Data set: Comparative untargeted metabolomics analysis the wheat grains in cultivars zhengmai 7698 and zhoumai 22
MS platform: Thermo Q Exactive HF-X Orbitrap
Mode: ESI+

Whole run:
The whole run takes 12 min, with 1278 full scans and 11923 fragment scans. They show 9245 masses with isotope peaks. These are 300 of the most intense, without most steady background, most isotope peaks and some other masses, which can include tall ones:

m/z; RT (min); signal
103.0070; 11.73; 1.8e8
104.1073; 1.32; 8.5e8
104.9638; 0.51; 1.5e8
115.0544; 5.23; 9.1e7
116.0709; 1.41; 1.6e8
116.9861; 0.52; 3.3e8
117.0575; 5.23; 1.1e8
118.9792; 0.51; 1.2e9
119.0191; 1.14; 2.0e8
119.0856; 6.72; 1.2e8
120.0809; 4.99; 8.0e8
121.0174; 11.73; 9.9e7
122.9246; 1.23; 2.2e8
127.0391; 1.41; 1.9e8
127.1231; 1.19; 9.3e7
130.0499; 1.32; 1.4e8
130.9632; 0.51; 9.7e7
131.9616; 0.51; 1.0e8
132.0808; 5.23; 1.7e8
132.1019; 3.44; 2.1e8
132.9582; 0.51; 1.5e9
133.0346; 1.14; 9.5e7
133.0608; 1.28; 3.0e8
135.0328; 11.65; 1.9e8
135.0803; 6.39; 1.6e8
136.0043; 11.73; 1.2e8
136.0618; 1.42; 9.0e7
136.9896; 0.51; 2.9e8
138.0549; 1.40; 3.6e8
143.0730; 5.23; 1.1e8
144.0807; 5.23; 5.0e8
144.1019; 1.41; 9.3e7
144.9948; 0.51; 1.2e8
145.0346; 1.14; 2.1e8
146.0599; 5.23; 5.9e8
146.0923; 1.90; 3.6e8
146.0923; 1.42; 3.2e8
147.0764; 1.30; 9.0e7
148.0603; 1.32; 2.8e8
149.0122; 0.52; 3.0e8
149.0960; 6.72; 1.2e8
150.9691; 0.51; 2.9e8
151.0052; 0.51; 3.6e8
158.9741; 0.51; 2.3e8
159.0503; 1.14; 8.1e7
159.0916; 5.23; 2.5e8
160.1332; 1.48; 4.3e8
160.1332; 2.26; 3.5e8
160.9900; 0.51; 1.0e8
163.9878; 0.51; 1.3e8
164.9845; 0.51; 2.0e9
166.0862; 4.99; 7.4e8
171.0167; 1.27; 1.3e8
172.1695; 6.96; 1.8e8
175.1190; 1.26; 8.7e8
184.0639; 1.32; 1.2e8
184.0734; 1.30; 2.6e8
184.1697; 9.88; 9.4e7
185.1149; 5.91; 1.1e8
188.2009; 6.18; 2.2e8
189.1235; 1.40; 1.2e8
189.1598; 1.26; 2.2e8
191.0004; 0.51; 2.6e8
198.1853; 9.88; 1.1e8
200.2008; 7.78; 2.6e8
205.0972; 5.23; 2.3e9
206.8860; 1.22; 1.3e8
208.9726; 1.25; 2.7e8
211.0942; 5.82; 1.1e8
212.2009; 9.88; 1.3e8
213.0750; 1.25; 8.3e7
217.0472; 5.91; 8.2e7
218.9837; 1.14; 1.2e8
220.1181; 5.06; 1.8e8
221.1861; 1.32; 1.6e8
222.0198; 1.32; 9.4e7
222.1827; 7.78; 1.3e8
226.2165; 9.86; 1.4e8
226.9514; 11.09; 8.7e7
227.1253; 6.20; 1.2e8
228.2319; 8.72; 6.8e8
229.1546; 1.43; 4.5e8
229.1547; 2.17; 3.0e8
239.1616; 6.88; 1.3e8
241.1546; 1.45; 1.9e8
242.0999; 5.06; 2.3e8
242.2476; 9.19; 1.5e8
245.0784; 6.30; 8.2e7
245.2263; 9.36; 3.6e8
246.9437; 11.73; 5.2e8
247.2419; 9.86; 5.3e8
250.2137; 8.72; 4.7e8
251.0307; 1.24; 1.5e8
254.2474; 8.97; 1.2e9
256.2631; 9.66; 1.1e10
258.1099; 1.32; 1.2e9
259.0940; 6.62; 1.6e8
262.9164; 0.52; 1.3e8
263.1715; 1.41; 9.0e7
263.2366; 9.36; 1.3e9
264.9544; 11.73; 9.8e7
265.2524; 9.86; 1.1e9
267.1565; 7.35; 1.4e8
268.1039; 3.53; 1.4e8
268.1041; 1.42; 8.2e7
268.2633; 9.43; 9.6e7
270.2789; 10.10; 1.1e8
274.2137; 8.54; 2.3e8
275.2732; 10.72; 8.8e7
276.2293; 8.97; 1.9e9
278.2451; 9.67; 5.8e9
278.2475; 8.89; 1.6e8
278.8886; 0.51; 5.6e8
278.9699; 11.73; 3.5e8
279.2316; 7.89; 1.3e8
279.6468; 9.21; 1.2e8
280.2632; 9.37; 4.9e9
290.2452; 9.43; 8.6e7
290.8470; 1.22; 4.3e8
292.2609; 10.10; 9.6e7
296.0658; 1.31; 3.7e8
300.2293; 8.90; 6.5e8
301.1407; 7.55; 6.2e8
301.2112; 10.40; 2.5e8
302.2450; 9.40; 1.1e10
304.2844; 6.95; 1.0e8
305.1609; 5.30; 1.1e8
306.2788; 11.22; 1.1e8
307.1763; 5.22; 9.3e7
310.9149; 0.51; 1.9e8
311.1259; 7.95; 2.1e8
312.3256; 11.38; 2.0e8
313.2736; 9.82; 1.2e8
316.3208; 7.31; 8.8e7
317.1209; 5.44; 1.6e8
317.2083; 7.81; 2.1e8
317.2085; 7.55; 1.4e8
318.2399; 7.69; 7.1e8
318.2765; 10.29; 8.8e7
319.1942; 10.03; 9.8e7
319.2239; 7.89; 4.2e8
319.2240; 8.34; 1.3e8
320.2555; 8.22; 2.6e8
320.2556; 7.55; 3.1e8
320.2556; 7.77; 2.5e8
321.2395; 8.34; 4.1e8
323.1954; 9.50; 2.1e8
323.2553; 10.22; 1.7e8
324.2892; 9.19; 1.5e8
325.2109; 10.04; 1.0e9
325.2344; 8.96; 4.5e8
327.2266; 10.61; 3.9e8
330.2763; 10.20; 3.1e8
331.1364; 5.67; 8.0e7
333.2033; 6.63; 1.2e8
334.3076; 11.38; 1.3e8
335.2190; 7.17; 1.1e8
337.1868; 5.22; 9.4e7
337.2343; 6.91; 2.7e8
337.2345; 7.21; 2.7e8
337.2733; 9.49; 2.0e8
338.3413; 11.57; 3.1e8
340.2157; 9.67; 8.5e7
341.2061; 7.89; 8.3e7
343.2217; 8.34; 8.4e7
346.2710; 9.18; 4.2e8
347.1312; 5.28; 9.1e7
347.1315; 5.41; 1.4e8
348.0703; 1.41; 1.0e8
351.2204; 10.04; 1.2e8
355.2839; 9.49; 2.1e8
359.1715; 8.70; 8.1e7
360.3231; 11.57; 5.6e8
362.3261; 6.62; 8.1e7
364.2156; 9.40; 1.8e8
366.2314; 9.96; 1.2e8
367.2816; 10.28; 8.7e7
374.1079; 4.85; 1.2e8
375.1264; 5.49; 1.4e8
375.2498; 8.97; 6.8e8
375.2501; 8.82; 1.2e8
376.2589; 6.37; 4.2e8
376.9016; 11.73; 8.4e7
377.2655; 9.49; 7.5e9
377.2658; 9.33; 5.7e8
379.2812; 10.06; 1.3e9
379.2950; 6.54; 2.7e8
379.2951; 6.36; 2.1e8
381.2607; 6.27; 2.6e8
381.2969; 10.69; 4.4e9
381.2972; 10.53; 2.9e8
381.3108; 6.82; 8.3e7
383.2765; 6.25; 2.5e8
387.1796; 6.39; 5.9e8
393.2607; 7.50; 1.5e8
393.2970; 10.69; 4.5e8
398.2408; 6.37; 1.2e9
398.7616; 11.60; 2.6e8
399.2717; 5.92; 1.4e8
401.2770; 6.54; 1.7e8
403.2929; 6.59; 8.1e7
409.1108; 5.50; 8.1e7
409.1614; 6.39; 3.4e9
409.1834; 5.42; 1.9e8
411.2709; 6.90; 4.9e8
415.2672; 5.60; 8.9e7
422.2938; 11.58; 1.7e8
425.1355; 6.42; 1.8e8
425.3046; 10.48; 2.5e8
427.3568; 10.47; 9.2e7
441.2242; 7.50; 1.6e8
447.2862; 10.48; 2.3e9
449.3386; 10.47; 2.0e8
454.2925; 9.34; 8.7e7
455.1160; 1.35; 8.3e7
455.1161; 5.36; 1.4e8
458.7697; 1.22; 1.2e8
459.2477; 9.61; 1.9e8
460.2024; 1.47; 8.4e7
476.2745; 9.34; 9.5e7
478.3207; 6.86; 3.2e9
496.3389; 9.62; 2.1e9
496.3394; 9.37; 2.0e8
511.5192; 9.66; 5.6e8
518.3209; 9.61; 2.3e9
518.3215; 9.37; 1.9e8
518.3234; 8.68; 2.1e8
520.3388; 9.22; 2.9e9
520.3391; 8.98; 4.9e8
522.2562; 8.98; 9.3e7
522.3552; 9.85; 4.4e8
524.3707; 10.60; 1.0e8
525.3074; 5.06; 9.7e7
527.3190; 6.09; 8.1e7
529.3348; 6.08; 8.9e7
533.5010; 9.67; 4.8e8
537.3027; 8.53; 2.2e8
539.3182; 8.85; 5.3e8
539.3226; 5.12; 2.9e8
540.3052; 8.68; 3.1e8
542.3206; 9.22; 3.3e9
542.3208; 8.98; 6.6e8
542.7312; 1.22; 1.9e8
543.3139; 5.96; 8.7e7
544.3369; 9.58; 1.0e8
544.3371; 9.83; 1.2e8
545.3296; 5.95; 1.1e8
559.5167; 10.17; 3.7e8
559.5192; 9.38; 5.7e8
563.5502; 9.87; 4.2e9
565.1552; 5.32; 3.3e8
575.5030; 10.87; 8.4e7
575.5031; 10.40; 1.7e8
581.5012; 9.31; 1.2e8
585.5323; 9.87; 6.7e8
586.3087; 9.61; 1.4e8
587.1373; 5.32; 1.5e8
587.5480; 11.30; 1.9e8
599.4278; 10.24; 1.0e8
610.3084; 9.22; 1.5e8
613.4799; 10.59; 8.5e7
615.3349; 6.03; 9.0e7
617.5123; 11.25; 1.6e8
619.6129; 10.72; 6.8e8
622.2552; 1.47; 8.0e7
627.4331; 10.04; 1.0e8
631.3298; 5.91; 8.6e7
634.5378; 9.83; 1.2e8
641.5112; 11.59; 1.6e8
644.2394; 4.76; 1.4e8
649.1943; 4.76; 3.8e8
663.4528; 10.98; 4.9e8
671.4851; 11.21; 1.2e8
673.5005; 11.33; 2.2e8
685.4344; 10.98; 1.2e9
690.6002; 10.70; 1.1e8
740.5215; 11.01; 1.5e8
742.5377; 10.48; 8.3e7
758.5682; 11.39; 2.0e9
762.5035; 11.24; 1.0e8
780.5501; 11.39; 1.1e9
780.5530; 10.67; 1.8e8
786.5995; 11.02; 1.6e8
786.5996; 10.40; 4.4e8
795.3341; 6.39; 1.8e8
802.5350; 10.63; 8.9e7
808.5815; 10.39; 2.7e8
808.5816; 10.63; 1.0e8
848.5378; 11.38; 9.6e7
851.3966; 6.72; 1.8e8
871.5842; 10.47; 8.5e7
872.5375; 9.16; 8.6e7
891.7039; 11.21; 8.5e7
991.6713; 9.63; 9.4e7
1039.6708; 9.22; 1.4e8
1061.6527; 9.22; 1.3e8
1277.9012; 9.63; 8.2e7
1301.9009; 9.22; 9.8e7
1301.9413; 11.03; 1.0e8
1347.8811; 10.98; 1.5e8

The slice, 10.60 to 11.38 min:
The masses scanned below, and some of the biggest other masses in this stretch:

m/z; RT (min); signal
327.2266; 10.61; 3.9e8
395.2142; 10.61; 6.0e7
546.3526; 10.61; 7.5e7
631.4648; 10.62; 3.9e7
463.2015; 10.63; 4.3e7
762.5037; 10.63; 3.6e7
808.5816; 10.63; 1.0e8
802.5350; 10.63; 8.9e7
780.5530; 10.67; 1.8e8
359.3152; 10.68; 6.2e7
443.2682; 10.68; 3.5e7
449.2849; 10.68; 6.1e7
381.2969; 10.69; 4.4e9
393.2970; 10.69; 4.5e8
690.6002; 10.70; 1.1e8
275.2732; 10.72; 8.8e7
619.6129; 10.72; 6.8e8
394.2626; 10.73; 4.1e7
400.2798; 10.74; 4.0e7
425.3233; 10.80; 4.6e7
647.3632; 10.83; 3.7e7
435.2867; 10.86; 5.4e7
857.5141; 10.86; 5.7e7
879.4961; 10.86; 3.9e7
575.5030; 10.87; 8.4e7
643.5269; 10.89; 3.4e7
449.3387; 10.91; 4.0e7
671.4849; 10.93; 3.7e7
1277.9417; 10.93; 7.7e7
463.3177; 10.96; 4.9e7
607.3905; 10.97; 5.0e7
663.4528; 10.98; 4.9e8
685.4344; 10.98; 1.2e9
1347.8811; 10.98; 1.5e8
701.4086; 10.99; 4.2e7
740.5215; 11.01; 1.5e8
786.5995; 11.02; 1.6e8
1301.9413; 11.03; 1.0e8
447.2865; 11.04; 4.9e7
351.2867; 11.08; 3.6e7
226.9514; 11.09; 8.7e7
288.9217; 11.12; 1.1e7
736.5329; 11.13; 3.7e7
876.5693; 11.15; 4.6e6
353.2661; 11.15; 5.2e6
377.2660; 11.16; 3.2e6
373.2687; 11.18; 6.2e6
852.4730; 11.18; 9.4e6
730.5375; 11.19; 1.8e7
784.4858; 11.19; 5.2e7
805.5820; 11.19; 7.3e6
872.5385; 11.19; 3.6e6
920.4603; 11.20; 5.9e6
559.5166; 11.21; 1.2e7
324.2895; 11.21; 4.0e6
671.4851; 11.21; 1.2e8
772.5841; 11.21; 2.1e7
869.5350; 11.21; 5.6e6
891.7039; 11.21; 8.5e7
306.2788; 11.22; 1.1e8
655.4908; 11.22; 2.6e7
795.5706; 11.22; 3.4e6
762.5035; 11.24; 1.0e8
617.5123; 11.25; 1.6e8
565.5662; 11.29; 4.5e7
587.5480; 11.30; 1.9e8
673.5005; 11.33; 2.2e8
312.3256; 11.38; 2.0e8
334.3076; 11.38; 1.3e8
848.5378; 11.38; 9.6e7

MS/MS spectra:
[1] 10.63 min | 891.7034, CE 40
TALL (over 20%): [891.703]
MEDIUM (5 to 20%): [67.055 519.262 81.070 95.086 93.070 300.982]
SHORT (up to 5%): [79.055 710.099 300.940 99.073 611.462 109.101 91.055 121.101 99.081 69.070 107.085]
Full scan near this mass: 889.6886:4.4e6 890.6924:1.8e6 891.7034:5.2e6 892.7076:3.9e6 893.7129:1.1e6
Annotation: Ion C55H96NaO7+, likely [M+Na]+ of C55H96O7; structure open. (p = 0.75).
Annotated peaks: 891.703 = precursor | 121.101 = C9H13+ | 109.101 = C8H13+ | 107.085 = C8H11+ | 99.081 = C6H11O+ | 95.086 = C7H11+ | 93.070 = C7H9+ | 91.055 = C7H7+ | 81.070 = C6H9+ | 79.055 = C6H7+ | 69.070 = C5H9+ | 67.055 = C5H7+

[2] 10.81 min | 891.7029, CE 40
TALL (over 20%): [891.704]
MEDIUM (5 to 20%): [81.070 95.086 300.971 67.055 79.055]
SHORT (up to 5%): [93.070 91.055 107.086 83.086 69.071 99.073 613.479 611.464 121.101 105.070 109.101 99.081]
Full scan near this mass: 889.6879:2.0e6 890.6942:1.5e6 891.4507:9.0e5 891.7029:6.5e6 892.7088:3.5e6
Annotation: Ion C55H96NaO7+, likely [M+Na]+ of C55H96O7; structure open. A better scan would help confirm this. (p = 0.72).
Annotated peaks: 891.704 = precursor | 613.479 = C37H66NaO5+ | 611.464 = C37H64NaO5+ | 121.101 = C9H13+ | 109.101 = C8H13+ | 107.086 = C8H11+ | 105.070 = C8H9+ | 99.081 = C6H11O+ | 95.086 = C7H11+ | 93.070 = C7H9+ | 91.055 = C7H7+ | 83.086 = C6H11+ | 81.070 = C6H9+ | 79.055 = C6H7+ | 69.071 = C5H9+ | 67.055 = C5H7+

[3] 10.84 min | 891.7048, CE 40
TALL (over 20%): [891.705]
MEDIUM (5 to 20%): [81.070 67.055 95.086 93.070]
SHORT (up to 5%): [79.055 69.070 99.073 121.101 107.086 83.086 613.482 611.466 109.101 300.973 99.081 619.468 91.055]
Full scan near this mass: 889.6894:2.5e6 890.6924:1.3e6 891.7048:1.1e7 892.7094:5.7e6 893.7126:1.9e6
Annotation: Ion C55H96NaO7+, likely [M+Na]+ of C55H96O7; structure open. (p = 0.77). Likely class: Glycerolipids.
Annotated peaks: 891.705 = precursor | 121.101 = C9H13+ | 109.101 = C8H13+ | 107.086 = C8H11+ | 99.081 = C6H11O+ | 95.086 = C7H11+ | 93.070 = C7H9+ | 91.055 = C7H7+ | 83.086 = C6H11+ | 81.070 = C6H9+ | 79.055 = C6H7+ | 69.070 = C5H9+ | 67.055 = C5H7+

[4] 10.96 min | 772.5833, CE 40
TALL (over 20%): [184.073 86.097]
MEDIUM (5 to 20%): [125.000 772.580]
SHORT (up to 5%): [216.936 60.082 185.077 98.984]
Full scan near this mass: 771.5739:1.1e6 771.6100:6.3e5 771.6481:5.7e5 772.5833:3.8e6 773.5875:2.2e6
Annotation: The ion is C43H83NO8P+. (p = 0.99). Likely class: Glycerophospholipids.
Annotated peaks: 772.580 = precursor | 184.073 = C5H15NO4P+ | 125.000 = C2H6O4P+ | 86.097 = C5H12N+

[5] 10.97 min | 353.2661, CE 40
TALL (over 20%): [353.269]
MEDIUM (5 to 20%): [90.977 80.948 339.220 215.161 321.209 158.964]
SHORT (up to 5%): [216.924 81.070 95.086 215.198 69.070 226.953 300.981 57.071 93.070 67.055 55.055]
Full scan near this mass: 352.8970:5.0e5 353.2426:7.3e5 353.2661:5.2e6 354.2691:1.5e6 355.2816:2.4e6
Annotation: Fragments with one fitting formula: 95.086 C7H11+, 93.070 C7H9+, 81.070 C6H9+, 69.070 C5H9+, 67.055 C5H7+, 57.071 C4H9+, 55.055 C4H7+.

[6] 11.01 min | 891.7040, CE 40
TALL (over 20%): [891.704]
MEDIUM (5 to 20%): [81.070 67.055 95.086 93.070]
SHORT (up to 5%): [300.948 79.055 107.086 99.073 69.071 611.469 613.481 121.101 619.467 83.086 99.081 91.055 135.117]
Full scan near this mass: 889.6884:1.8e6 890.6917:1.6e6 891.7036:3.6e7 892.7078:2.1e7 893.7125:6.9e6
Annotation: Ion C55H96NaO7+, likely [M+Na]+ of C55H96O7; structure open. (p = 0.77). Likely class: Glycerolipids.
Annotated peaks: 891.704 = precursor | 613.481 = C37H66NaO5+ | 135.117 = C10H15+ | 121.101 = C9H13+ | 107.086 = C8H11+ | 99.081 = C6H11O+ | 95.086 = C7H11+ | 93.070 = C7H9+ | 91.055 = C7H7+ | 83.086 = C6H11+ | 81.070 = C6H9+ | 79.055 = C6H7+ | 69.071 = C5H9+ | 67.055 = C5H7+

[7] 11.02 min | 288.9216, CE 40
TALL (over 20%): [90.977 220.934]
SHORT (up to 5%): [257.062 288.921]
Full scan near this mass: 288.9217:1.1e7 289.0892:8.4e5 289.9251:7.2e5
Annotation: Reads as inorganic or metal-containing ion. (p = 0.80)

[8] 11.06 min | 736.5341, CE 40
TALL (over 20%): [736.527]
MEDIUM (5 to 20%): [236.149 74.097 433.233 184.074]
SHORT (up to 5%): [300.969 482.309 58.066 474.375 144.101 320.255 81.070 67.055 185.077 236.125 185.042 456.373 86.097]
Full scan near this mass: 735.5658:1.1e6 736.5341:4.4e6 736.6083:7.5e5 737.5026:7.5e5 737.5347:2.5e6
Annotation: Fragments with one fitting formula: 86.097 C5H12N+, 81.070 C6H9+, 74.097 C4H12N+, 67.055 C5H7+, 58.066 C3H8N+.

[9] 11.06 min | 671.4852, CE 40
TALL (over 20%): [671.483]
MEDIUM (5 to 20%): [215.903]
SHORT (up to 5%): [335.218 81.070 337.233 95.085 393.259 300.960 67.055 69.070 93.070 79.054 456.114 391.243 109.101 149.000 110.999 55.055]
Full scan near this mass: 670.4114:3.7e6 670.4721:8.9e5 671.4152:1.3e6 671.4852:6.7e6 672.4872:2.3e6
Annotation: Fragments with one fitting formula: 109.101 C8H13+, 95.085 C7H11+, 93.070 C7H9+, 81.070 C6H9+, 79.054 C6H7+, 69.070 C5H9+, 67.055 C5H7+, 55.055 C4H7+.

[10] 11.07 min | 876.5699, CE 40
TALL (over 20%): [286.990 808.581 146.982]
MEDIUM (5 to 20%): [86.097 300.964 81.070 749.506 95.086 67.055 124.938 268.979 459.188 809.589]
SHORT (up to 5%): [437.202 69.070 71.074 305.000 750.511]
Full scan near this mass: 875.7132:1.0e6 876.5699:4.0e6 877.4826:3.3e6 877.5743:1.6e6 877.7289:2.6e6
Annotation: Fragments with one fitting formula: 95.086 C7H11+, 86.097 C5H12N+, 81.070 C6H9+, 67.055 C5H7+.

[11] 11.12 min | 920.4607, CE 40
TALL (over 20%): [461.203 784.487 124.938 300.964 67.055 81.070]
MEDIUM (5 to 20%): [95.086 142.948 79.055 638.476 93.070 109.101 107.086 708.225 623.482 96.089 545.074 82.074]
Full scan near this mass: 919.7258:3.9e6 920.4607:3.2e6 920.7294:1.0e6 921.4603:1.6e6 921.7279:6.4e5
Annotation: Fragments with one fitting formula: 109.101 C8H13+, 107.086 C8H11+, 95.086 C7H11+, 93.070 C7H9+, 81.070 C6H9+, 79.055 C6H7+, 67.055 C5H7+. The spectrum may be mixed.

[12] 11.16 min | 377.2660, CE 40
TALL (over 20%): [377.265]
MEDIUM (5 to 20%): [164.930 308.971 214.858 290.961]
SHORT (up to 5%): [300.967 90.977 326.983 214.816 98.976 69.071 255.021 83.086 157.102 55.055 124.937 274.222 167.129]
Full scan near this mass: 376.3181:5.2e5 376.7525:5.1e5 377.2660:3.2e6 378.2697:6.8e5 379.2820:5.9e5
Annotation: Fragments with one fitting formula: 167.129 C8H15N4+, 157.102 C12H13+, 83.086 C6H11+, 69.071 C5H9+, 55.055 C4H7+.

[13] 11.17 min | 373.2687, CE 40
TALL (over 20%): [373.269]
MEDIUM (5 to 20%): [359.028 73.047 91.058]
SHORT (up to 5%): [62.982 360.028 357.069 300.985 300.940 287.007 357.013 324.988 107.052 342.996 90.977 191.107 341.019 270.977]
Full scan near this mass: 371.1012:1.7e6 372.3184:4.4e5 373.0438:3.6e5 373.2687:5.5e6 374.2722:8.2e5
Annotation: Reads as siloxane background ion. (p = 0.95)

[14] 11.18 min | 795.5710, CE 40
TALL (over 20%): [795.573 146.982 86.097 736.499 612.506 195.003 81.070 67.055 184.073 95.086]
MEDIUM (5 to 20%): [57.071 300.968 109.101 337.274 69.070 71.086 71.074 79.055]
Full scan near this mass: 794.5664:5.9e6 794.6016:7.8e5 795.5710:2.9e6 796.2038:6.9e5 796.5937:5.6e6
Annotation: Tentative composition C45H81NO8P+. (p = 0.86) Likely class: Glycerophospholipids. The selected precursor is its M+1 isotope peak.

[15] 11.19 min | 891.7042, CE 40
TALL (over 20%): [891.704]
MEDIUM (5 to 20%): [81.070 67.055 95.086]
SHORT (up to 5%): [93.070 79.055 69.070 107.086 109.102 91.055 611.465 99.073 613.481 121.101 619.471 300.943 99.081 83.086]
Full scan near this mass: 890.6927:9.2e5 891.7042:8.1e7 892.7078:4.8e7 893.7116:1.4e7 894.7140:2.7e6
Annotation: Ion C55H96NaO7+, likely [M+Na]+ of C55H96O7; structure open. (p = 0.77). Likely class: Glycerolipids.
Annotated peaks: 891.704 = precursor | 619.471 = C39H64NaO4+ | 613.481 = C37H66NaO5+ | 611.465 = C37H64NaO5+ | 121.101 = C9H13+ | 109.102 = C8H13+ | 107.086 = C8H11+ | 99.081 = C6H11O+ | 95.086 = C7H11+ | 93.070 = C7H9+ | 91.055 = C7H7+ | 83.086 = C6H11+ | 81.070 = C6H9+ | 79.055 = C6H7+ | 69.070 = C5H9+ | 67.055 = C5H7+

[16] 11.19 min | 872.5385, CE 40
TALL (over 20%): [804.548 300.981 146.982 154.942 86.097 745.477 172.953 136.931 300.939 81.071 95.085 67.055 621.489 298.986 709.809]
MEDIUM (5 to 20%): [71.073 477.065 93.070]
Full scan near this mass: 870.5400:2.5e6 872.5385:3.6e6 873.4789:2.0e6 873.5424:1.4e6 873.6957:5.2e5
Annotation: Fragments with one fitting formula: 95.085 C7H11+, 93.070 C7H9+, 86.097 C5H12N+, 81.071 C6H9+, 67.055 C5H7+.

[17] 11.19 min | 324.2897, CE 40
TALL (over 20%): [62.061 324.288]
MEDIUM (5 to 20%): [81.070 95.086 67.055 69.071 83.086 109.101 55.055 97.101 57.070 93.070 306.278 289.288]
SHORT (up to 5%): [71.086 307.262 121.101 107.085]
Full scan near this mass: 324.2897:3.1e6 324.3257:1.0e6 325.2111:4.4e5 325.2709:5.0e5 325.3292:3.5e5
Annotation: [M+H]+ of NAE 18:2, C20H37NO2; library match, given at the level the spectrum supports. Class: N-acylethanolamine.
Annotated peaks: 324.288 = precursor | 121.101 = C9H13+ | 109.101 = C8H13+ | 107.085 = C8H11+ | 97.101 = C7H13+ | 95.086 = C7H11+ | 93.070 = C7H9+ | 83.086 = C6H11+ | 81.070 = C6H9+ | 71.086 = C5H11+ | 69.071 = C5H9+ | 67.055 = C5H7+ | 62.061 = C2H8NO+ | 57.070 = C4H9+ | 55.055 = C4H7+

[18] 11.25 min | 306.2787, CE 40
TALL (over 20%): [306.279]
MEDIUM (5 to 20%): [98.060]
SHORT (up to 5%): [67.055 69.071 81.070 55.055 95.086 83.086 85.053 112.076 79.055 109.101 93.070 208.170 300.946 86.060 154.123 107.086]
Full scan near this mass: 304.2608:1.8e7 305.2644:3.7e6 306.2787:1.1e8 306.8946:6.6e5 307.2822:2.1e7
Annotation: Elutes with scan 17, and the two masses fit one molecule, C20H37NO2, as [M+H]+ there and [M+H-H2O]+ here. That would make the ion C20H36NO+.
Annotated peaks: 306.279 = precursor | 208.170 = C13H22NO+ (loss of C7H14) | 154.123 = C9H16NO+ (loss of C11H20) | 112.076 = C6H10NO+ (loss of C14H26) | 109.101 = C8H13+ (loss of C12H23NO) | 107.086 = C8H11+ (loss of C12H25NO) | 98.060 = C5H8NO+ | 95.086 = C7H11+ | 93.070 = C7H9+ | 86.060 = C4H8NO+ | 83.086 = C6H11+ | 81.070 = C6H9+ | 79.055 = C6H7+ | 69.071 = C5H9+ | 67.055 = C5H7+ | 55.055 = C4H7+

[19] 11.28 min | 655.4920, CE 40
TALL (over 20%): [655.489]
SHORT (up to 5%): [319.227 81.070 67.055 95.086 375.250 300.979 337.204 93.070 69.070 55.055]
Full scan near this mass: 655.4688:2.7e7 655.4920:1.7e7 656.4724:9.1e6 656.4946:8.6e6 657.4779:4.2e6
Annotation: Ion C39H68NaO6+, likely [M+Na]+ of C39H68O6; structure open. (p = 0.82) The spectrum may be mixed.
Annotated peaks: 655.489 = precursor | 375.250 = C21H36NaO4+ | 95.086 = C7H11+ | 93.070 = C7H9+ | 81.070 = C6H9+ | 69.070 = C5H9+ | 67.055 = C5H7+ | 55.055 = C4H7+

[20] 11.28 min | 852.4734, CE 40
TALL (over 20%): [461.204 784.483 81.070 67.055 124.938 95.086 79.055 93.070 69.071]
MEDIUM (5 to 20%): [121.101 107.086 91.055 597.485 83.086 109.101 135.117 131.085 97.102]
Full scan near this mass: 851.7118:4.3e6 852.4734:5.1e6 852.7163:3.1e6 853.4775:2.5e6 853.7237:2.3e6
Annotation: Fragments with one fitting formula: 135.117 C10H15+, 131.085 C10H11+, 121.101 C9H13+, 109.101 C8H13+, 107.086 C8H11+, 97.102 C7H13+, 95.086 C7H11+, 93.070 C7H9+, 91.055 C7H7+, 83.086 C6H11+, 81.070 C6H9+, 79.055 C6H7+, 69.071 C5H9+, 67.055 C5H7+.

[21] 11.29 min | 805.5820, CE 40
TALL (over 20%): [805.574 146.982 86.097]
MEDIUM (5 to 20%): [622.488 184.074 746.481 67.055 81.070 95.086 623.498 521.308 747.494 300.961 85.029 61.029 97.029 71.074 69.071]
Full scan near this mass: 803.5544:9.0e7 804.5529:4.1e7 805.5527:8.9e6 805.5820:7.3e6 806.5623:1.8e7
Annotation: Fragments with one fitting formula: 97.029 C5H5O2+, 95.086 C7H11+, 86.097 C5H12N+, 85.029 C4H5O2+, 81.070 C6H9+, 69.071 C5H9+, 67.055 C5H7+, 61.029 C2H5O2+. The spectrum may be mixed.

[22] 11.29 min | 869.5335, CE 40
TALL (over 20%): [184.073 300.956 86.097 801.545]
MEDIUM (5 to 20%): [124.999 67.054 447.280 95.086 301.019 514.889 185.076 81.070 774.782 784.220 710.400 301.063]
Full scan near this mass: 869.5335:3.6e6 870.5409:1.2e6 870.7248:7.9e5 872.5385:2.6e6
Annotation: Fragments with one fitting formula: 95.086 C7H11+, 86.097 C5H12N+, 81.070 C6H9+, 67.054 C5H7+.

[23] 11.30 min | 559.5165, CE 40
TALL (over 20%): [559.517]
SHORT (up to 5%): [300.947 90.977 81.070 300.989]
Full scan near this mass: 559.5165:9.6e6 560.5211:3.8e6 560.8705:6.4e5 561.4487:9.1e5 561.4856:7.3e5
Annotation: Reads as inorganic or metal-containing ion. (p = 0.80)

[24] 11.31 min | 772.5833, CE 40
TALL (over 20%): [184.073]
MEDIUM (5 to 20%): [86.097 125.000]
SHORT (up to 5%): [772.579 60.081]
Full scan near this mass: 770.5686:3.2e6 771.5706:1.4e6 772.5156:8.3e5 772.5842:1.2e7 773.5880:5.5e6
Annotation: The ion is C43H83NO8P+. (p = 0.99). Likely class: Glycerophospholipids.
Annotated peaks: 772.579 = precursor | 184.073 = C5H15NO4P+ | 125.000 = C2H6O4P+ | 86.097 = C5H12N+

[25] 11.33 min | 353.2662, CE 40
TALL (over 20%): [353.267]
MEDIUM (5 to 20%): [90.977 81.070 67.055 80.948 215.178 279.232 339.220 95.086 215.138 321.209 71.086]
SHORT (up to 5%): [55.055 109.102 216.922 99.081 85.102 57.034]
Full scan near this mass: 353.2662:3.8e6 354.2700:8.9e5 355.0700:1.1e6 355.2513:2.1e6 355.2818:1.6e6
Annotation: Tentative composition C19H38NaO4+. A better scan would help confirm this. (p = 0.76).
Annotated peaks: 353.267 = precursor | 279.232 = C18H31O2+ | 109.102 = C8H13+ | 99.081 = C6H11O+ | 95.086 = C7H11+ | 85.102 = C6H13+ | 81.070 = C6H9+ | 71.086 = C5H11+ | 67.055 = C5H7+ | 57.034 = C3H5O+ | 55.055 = C4H7+

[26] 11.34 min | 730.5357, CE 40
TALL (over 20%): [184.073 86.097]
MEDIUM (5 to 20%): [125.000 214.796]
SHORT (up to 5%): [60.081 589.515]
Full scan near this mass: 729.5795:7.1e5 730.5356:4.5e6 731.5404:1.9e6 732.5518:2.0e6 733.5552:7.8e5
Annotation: phosphatidylcholine; PC 32:2; C40H76NO8P; [M+H]+.
Annotated peaks: 184.073 = C5H15NO4P+ | 125.000 = C2H6O4P+ | 86.097 = C5H12N+ | 60.081 = C3H10N+

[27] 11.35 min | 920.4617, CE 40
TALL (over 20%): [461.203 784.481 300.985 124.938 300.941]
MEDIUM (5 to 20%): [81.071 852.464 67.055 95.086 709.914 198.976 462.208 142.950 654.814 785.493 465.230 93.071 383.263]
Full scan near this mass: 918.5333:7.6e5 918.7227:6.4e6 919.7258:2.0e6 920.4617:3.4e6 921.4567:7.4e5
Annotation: Fragments with one fitting formula: 95.086 C7H11+, 93.071 C7H9+, 81.071 C6H9+, 67.055 C5H7+.

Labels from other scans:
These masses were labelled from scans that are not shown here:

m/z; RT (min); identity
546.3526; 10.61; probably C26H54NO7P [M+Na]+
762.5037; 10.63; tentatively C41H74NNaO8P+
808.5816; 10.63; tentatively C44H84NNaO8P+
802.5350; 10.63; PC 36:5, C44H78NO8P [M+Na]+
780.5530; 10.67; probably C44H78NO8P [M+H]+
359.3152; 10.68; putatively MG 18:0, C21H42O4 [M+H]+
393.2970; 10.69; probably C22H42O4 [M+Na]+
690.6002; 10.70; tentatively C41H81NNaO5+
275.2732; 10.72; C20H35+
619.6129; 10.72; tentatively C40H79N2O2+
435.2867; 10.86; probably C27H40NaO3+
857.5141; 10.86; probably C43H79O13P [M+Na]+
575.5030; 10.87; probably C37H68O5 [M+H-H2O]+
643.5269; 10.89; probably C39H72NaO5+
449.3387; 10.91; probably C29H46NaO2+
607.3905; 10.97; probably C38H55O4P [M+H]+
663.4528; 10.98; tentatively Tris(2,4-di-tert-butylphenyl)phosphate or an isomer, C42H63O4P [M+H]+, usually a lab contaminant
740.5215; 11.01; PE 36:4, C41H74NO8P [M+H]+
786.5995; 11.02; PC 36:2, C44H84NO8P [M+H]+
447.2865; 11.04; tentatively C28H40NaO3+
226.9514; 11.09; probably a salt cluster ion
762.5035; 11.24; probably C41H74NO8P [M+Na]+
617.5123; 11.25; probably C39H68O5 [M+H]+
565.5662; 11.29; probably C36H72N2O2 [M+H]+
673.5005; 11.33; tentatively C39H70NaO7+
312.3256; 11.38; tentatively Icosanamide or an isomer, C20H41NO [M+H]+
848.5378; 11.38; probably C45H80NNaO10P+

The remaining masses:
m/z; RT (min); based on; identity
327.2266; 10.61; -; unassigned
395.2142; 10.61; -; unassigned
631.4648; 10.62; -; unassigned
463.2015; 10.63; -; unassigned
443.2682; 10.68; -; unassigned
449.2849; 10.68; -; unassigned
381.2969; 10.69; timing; probably [M+Na]+ of the molecule that gives 359.3152 (putatively MG 18:0)
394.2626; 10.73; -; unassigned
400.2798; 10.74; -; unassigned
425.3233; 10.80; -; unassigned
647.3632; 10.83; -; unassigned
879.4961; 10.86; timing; probably [M+2Na-H]+ of the molecule that gives 857.5141 (C43H79O13P)
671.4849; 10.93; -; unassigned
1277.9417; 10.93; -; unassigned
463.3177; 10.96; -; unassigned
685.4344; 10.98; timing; probably [M+Na]+ of the molecule that gives 663.4528 (tentatively Tris(2,4-di-tert-butylphenyl)phosphate or an isomer), usually a lab contaminant
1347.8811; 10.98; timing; probably [2M+Na]+ of the molecule that gives 663.4528 (tentatively Tris(2,4-di-tert-butylphenyl)phosphate or an isomer), usually a lab contaminant
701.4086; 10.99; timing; probably [M+K]+ of the molecule that gives 663.4528 (tentatively Tris(2,4-di-tert-butylphenyl)phosphate or an isomer), usually a lab contaminant
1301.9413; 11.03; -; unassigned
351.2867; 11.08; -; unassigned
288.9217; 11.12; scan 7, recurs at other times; probably an inorganic or metal-containing ion (perhaps background, or a peak's tail)
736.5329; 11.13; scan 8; unassigned
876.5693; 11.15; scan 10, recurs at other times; unassigned (perhaps background, or a peak's tail)
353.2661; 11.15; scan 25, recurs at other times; tentatively C19H38NaO4+ (perhaps background, or a peak's tail)
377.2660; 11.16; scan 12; unassigned
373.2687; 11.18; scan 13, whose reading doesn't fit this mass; unassigned
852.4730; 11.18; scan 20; unassigned
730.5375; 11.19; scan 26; PC 32:2, C40H76NO8P [M+H]+
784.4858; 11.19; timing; probably [M+2Na-H]+ of the molecule that gives 762.5035 (C41H74NO8P)
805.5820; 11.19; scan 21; unassigned
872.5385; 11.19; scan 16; unassigned
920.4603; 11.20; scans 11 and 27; unassigned
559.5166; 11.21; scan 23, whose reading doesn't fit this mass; unassigned
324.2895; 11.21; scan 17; putatively NAE 18:2, C20H37NO2 [M+H]+
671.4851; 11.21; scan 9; unassigned
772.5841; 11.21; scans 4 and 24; C43H83NO8P+
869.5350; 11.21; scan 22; unassigned
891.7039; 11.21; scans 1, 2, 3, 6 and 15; probably C55H96O7 [M+Na]+
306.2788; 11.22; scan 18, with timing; probably [M+H-H2O]+ of the molecule that gives 324.2895 (putatively NAE 18:2)
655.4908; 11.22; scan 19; probably C39H68O6 [M+Na]+ (the spectrum may be mixed)
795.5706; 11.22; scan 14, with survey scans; probably an isotope peak of 794.5657
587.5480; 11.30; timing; probably [M+Na]+ of the molecule that gives 565.5662 (C36H72N2O2)
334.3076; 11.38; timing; probably [M+Na]+ of the molecule that gives 312.3256 (tentatively Icosanamide or an isomer)

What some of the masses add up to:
- At 10.68 min, 2 masses probably come from one molecule, putatively MG 18:0 (C21H42O4): 359.3152 [M+H]+ and 381.2969 [M+Na]+.
- At 10.86 min, 2 masses probably come from one molecule, C43H79O13P: 857.5141 [M+Na]+ and 879.4961 [M+2Na-H]+.
- At 10.98 min, 4 masses probably come from one molecule, tentatively Tris(2,4-di-tert-butylphenyl)phosphate or an isomer (C42H63O4P), usually a lab contaminant: 663.4528 [M+H]+, 685.4344 [M+Na]+, 701.4086 [M+K]+ and 1347.8811 [2M+Na]+.
- At 11.21 min, 2 masses probably come from one molecule, putatively NAE 18:2 (C20H37NO2): 324.2895 [M+H]+ and 306.2788 [M+H-H2O]+.
- At 11.24 min, 2 masses probably come from one molecule, C41H74NO8P: 762.5035 [M+Na]+ and 784.4858 [M+2Na-H]+.
- At 11.29 min, 2 masses probably come from one molecule, C36H72N2O2: 565.5662 [M+H]+ and 587.5480 [M+Na]+.
- At 11.38 min, 2 masses probably come from one molecule, tentatively Icosanamide or an isomer (C20H41NO): 312.3256 [M+H]+ and 334.3076 [M+Na]+.